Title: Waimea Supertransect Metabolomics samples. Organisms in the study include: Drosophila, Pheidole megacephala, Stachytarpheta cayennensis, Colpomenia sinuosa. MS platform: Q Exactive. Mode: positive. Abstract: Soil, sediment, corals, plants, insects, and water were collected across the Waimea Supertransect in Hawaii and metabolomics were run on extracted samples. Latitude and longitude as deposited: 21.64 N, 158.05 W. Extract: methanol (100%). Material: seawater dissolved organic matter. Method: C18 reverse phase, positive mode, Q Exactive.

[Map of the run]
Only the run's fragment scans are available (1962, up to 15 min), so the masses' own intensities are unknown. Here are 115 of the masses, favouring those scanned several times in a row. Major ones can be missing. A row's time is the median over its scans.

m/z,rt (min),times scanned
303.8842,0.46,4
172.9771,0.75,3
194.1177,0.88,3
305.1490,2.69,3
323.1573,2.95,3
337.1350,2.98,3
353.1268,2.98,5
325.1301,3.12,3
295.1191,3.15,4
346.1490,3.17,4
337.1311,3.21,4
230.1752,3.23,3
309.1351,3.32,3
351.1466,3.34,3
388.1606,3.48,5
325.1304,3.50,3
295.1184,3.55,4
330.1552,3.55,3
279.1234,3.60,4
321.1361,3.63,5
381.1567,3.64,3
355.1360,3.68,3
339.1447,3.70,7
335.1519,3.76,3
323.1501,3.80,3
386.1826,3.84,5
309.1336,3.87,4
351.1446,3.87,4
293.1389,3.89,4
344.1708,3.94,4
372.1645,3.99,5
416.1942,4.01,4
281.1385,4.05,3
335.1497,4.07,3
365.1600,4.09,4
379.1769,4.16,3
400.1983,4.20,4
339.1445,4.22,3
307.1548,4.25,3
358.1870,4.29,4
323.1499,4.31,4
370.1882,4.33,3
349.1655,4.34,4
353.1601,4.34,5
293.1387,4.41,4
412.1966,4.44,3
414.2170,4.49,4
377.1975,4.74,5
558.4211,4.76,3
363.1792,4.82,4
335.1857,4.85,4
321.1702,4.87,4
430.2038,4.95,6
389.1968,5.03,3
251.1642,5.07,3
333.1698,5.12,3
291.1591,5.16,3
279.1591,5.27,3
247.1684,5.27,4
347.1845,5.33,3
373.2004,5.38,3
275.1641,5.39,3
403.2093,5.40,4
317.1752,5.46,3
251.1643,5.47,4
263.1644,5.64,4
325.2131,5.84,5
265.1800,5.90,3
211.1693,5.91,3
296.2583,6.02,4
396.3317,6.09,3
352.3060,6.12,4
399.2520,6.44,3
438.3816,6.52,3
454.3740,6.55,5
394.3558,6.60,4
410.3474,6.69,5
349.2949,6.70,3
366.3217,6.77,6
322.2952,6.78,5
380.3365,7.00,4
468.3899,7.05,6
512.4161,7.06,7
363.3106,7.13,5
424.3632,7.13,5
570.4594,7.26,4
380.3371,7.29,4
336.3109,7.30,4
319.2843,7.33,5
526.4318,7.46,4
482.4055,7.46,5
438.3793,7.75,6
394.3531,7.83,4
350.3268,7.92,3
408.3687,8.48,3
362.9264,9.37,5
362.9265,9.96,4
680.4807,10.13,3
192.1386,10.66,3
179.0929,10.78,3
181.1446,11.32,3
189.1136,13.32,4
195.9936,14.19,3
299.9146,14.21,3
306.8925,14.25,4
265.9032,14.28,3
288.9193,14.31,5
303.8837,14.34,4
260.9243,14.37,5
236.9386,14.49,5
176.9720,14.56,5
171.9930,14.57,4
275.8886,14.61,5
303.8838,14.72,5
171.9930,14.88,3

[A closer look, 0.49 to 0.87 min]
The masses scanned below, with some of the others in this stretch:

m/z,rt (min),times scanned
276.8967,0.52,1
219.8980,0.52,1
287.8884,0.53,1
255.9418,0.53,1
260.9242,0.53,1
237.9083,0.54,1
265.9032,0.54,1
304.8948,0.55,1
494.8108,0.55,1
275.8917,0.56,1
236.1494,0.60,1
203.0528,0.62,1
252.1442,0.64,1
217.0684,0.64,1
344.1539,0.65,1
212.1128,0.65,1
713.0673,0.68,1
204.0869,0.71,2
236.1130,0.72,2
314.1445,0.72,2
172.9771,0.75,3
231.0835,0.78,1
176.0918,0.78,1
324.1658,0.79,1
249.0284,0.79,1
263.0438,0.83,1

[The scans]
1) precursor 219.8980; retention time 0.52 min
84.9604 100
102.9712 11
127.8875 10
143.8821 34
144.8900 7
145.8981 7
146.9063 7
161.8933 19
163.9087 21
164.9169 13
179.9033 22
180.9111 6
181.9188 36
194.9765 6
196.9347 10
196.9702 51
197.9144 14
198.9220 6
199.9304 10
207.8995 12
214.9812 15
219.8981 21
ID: Likely inorganic or metal-containing ion.

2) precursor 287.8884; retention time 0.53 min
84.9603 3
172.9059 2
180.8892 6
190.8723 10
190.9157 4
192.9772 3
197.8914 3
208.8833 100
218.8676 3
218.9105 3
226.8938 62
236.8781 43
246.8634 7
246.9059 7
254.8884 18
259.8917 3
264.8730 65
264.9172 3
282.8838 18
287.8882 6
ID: Likely inorganic or metal-containing ion.

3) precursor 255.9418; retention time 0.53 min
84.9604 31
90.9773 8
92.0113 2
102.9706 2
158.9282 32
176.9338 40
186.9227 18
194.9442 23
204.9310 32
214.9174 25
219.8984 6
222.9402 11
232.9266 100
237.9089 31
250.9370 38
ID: Likely inorganic or metal-containing ion.

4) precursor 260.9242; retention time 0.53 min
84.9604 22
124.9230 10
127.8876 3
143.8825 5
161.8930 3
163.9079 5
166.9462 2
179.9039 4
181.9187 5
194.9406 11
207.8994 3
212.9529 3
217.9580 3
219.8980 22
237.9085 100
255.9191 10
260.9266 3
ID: Likely inorganic or metal-containing ion.

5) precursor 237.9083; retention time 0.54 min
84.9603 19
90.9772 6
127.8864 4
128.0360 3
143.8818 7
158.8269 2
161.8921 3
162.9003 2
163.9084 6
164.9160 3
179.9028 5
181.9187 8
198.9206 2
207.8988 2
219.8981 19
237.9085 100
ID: Likely inorganic or metal-containing ion.

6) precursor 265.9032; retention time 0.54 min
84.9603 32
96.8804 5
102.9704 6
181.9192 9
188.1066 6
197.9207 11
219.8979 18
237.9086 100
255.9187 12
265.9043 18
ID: Likely inorganic or metal-containing ion.

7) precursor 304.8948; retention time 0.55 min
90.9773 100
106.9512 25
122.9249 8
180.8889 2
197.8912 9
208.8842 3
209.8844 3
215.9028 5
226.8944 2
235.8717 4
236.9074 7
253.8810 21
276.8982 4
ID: Likely inorganic or metal-containing ion.

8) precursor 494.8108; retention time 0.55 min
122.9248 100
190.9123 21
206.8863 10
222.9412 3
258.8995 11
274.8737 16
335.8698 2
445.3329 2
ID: Likely inorganic or metal-containing ion.

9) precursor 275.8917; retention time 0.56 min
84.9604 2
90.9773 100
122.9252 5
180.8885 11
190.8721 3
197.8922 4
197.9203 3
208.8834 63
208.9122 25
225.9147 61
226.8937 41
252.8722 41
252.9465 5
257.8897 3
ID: Likely inorganic or metal-containing ion.

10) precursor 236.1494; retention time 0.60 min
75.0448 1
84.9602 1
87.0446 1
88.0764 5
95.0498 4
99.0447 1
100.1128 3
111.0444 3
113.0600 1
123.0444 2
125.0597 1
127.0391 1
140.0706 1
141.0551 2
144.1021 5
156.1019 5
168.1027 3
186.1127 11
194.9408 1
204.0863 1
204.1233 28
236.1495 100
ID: Likely formula C10H21NO5 ([M+H]+, ion C10H22NO5+). Class: Organooxygen compounds.
Peak formulas, by exact mass: m/z 75.0448 C3H7O2+ | m/z 87.0446 C4H7O2+ | m/z 88.0764 C4H10NO+ | m/z 95.0498 C6H7O+ | m/z 100.1128 C6H14N+ | m/z 111.0444 C6H7O2+ | m/z 123.0444 C7H7O2+ | m/z 141.0551 C7H9O3+ | m/z 144.1021 C7H14NO2+ | m/z 156.1019 C8H14NO2+ | m/z 168.1027 C9H14NO2+ | m/z 186.1127 C9H16NO3+ | m/z 204.1233 C9H18NO4+ | m/z 236.1495 C10H22NO5+ (precursor)

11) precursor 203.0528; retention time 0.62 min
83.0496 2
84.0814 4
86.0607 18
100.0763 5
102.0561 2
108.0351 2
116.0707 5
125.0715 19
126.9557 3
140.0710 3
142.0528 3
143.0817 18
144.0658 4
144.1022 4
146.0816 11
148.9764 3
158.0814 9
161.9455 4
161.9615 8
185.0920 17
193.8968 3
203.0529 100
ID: No annotation.

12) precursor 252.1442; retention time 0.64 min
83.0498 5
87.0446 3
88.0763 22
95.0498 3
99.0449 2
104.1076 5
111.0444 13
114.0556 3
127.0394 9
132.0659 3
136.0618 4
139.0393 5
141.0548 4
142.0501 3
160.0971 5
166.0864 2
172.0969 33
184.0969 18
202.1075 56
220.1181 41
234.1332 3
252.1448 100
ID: The ion is C10H22NO6+. Class: Organooxygen compounds.
Peak formulas, by exact mass: m/z 83.0498 C5H7O+ | m/z 87.0446 C4H7O2+ | m/z 88.0763 C4H10NO+ | m/z 95.0498 C6H7O+ | m/z 99.0449 C5H7O2+ | m/z 104.1076 C5H14NO+ | m/z 111.0444 C6H7O2+ | m/z 114.0556 C5H8NO2+ | m/z 127.0394 C6H7O3+ | m/z 132.0659 C5H10NO3+ | m/z 136.0618 C4H10NO4+ | m/z 139.0393 C7H7O3+ | m/z 141.0548 C7H9O3+ | m/z 160.0971 C7H14NO3+ | m/z 166.0864 C9H12NO2+ | m/z 172.0969 C8H14NO3+ | m/z 184.0969 C9H14NO3+ | m/z 202.1075 C9H16NO4+ | m/z 220.1181 C9H18NO5+ | m/z 252.1448 C10H22NO6+ (precursor)

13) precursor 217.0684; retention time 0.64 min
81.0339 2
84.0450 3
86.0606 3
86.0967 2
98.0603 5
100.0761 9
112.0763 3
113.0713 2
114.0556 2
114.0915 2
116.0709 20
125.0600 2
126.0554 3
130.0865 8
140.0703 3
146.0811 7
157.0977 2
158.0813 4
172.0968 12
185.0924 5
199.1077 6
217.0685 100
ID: By mass alone: 126.0554 C6H8NO2+, 114.0556 C5H8NO2+, 113.0713 C5H9N2O+, 112.0763 C6H10NO+, 98.0603 C5H8NO+, 86.0606 C4H8NO+, 84.0450 C4H6NO+, 81.0339 C5H5O+. Possible markers: 84.0450 (glutamate or glutamine fragment).

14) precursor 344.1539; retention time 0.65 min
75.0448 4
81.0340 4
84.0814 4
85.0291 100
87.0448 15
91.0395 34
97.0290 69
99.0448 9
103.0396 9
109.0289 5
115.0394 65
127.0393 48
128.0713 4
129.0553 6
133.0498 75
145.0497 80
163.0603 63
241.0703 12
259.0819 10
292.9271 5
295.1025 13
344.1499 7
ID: Likely formula C12H22O10 ([M+NH4]+, ion C12H26NO10+). Class: Organooxygen compounds.
Peak formulas, by exact mass: m/z 75.0448 C3H7O2+ | m/z 81.0340 C5H5O+ | m/z 85.0291 C4H5O2+ | m/z 87.0448 C4H7O2+ | m/z 91.0395 C3H7O3+ | m/z 97.0290 C5H5O2+ | m/z 99.0448 C5H7O2+ | m/z 103.0396 C4H7O3+ | m/z 109.0289 C6H5O2+ | m/z 115.0394 C5H7O3+ | m/z 127.0393 C6H7O3+ | m/z 129.0553 C6H9O3+ | m/z 133.0498 C5H9O4+ | m/z 145.0497 C6H9O4+ | m/z 163.0603 C6H11O5+ | m/z 259.0819 C11H15O7+ | m/z 295.1025 C11H19O9+

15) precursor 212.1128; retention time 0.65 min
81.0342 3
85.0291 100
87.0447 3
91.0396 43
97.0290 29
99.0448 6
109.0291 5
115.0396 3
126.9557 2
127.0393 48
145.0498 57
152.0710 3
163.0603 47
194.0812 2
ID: Tentatively Methyl beta-galactoside, COC1OC(CO)C(O)C(O)C1O or a related isomer (C7H14O6, [M+NH4]+). Class: Organooxygen compounds.
Peak formulas, by exact mass: m/z 85.0291 C4H5O2+ | m/z 91.0396 C3H7O3+ | m/z 97.0290 C5H5O2+ | m/z 99.0448 C5H7O2+ | m/z 109.0291 C6H5O2+ | m/z 127.0393 C6H7O3+ | m/z 145.0498 C6H9O4+ | m/z 163.0603 C6H11O5+

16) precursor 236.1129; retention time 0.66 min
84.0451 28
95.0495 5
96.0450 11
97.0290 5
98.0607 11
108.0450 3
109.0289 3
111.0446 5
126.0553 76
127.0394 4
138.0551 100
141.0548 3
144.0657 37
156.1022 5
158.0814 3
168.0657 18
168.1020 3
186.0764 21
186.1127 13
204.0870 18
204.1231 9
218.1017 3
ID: Likely Methyl 2-acetamido-2-deoxy-glucopyranoside, COC1OC(CO)C(O)C(O)C1NC(C)=O or a close isomer (C9H17NO6, [M+H]+). Class: Organooxygen compounds.
Peak formulas, by exact mass: m/z 84.0451 C4H6NO+ | m/z 95.0495 C6H7O+ | m/z 96.0450 C5H6NO+ | m/z 97.0290 C5H5O2+ | m/z 98.0607 C5H8NO+ | m/z 111.0446 C6H7O2+ | m/z 126.0553 C6H8NO2+ | m/z 138.0551 C7H8NO2+ | m/z 144.0657 C6H10NO3+ | m/z 156.1022 C8H14NO2+ | m/z 168.0657 C8H10NO3+ | m/z 186.0764 C8H12NO4+ | m/z 204.0870 C8H14NO5+

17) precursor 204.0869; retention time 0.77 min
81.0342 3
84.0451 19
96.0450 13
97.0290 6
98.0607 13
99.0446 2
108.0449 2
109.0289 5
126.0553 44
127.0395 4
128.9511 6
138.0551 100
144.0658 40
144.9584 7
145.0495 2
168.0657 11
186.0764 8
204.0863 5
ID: The ion is C8H14NO5+. Possibly formed in the source.
Peak formulas, by exact mass: m/z 84.0451 C4H6NO+ | m/z 96.0450 C5H6NO+ | m/z 97.0290 C5H5O2+ | m/z 98.0607 C5H8NO+ | m/z 109.0289 C6H5O2+ | m/z 126.0553 C6H8NO2+ | m/z 138.0551 C7H8NO2+ | m/z 144.0658 C6H10NO3+ | m/z 168.0657 C8H10NO3+ | m/z 186.0764 C8H12NO4+ | m/z 204.0863 C8H14NO5+ (precursor)

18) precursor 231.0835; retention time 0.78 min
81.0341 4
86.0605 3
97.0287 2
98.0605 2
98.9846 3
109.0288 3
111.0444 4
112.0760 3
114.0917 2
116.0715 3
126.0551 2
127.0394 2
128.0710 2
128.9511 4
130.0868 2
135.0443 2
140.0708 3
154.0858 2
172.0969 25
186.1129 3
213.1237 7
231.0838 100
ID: Ion formula probably C8H16NaO6+. This spectrum alone may not be enough to confirm it.

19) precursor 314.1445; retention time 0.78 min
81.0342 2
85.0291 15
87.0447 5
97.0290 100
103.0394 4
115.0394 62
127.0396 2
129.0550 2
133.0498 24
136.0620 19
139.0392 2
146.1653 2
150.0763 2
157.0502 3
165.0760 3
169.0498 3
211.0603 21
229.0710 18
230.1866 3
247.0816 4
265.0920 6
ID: Likely formula C11H20O9 ([M+NH4]+, ion C11H24NO9+). Class: Organooxygen compounds.
Peak formulas, by exact mass: m/z 85.0291 C4H5O2+ | m/z 87.0447 C4H7O2+ | m/z 97.0290 C5H5O2+ | m/z 115.0394 C5H7O3+ | m/z 133.0498 C5H9O4+ | m/z 211.0603 C10H11O5+ | m/z 229.0710 C10H13O6+ | m/z 247.0816 C10H15O7+ | m/z 265.0920 C10H17O8+

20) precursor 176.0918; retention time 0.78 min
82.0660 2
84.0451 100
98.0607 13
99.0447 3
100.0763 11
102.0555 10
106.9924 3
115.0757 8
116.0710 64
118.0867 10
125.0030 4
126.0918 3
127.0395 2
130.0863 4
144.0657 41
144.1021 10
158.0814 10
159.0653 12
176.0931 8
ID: [M+H]+ of C7H13NO4; best candidate, uncertain: dimethyl 2-aminopentanedioate, COC(=O)CCC(N)C(=O)OC. Class: Carboxylic acids and derivatives.
Peak formulas, by exact mass: m/z 84.0451 C4H6NO+ | m/z 98.0607 C5H8NO+ | m/z 100.0763 C5H10NO+ | m/z 102.0555 C4H8NO2+ | m/z 115.0757 C6H11O2+ | m/z 116.0710 C5H10NO2+ | m/z 118.0867 C5H12NO2+ | m/z 130.0863 C6H12NO2+ | m/z 144.0657 C6H10NO3+ | m/z 158.0814 C7H12NO3+ | m/z 159.0653 C7H11O4+ | m/z 176.0931 C7H14NO4+ (precursor)
Possible structures for C7H13NO4 [M+H]+ (probability): dimethyl 2-aminopentanedioate, COC(=O)CCC(N)C(=O)OC, p=69% | not listed, p=31%

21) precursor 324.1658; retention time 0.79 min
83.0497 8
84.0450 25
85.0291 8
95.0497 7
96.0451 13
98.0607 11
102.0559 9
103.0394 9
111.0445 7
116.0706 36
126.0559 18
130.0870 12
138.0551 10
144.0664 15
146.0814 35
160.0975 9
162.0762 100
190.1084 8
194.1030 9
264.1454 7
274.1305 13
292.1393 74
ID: Ion formula probably C13H26NO8+.
Peak formulas, by exact mass: m/z 83.0497 C5H7O+ | m/z 84.0450 C4H6NO+ | m/z 85.0291 C4H5O2+ | m/z 95.0497 C6H7O+ | m/z 96.0451 C5H6NO+ | m/z 98.0607 C5H8NO+ | m/z 102.0559 C4H8NO2+ | m/z 103.0394 C4H7O3+ | m/z 111.0445 C6H7O2+ | m/z 116.0706 C5H10NO2+ | m/z 126.0559 C6H8NO2+ | m/z 130.0870 C6H12NO2+ | m/z 138.0551 C7H8NO2+ | m/z 144.0664 C6H10NO3+ | m/z 146.0814 C6H12NO3+ | m/z 160.0975 C7H14NO3+ | m/z 162.0762 C6H12NO4+ | m/z 190.1084 C8H16NO4+ | m/z 194.1030 C7H16NO5+ | m/z 264.1454 C11H22NO6+ | m/z 274.1305 C12H20NO6+ | m/z 292.1393 C12H22NO7+
Possible structures for C13H25NO8 [M+H]+ (probability): beta-Tyvp-(1->3)-GalpN-OMe, COC1OC(CO)C(O)C(OC2OC(C)C(O)CC2O)C1N, p=32% | CC1COC(CO)C(OC2OC(CO)C(O)C(O)C2N)C1O, p=7% | COC1OC(CCC2NCC(O)C(O)C2O)C(O)C(O)C1O, p=5% | not listed, p=56%

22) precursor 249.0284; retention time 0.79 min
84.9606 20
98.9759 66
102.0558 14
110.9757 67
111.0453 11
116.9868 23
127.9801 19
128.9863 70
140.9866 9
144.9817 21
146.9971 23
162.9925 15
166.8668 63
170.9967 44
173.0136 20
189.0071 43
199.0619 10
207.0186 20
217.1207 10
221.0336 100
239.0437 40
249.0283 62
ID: Likely calcium adduct ion: CaC7H13O7+.

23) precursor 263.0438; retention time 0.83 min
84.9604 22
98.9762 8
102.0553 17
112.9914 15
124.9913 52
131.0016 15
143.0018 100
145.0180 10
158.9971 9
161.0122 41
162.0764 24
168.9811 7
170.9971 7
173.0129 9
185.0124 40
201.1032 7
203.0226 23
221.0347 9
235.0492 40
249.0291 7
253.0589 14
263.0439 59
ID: Likely calcium adduct ion: CaC8H15O7+.

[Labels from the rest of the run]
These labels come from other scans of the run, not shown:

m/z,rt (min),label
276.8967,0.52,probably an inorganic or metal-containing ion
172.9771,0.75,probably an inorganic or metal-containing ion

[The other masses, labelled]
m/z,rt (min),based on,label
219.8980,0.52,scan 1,probably an inorganic or metal-containing ion
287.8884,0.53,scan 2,probably an inorganic or metal-containing ion
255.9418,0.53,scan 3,probably an inorganic or metal-containing ion
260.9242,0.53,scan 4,probably an inorganic or metal-containing ion
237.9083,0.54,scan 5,probably an inorganic or metal-containing ion
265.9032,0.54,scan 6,probably an inorganic or metal-containing ion
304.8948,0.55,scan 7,probably an inorganic or metal-containing ion
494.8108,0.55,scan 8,probably an inorganic or metal-containing ion
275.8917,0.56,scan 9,probably an inorganic or metal-containing ion
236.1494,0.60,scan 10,probably C10H21NO5 [M+H]+
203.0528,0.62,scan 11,unknown
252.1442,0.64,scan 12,C10H22NO6+
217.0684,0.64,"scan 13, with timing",probably [M+Na]+ of the molecule that gives 212.1128 (tentatively Methyl beta-galactoside or an isomer)
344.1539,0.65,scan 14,probably C12H22O10 [M+NH4]+
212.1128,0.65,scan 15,"tentatively Methyl beta-galactoside or an isomer, C7H14O6 [M+NH4]+"
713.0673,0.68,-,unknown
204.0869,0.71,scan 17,C8H14NO5+
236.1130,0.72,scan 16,"likely Methyl 2-acetamido-2-deoxy-glucopyranoside or an isomer, C9H17NO6 [M+H]+"
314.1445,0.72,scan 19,probably C11H20O9 [M+NH4]+
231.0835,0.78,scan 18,tentatively C8H16NaO6+
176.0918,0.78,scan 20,"tentatively dimethyl 2-aminopentanedioate, C7H13NO4 [M+H]+"
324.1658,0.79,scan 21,tentatively C13H26NO8+
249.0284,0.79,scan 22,probably a calcium adduct ion
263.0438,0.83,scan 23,probably a calcium adduct ion

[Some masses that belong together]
- At 0.65 min, 2 masses probably come from one molecule, tentatively Methyl beta-galactoside or an isomer (C7H14O6): 212.1128 [M+NH4]+ and 217.0684 [M+Na]+.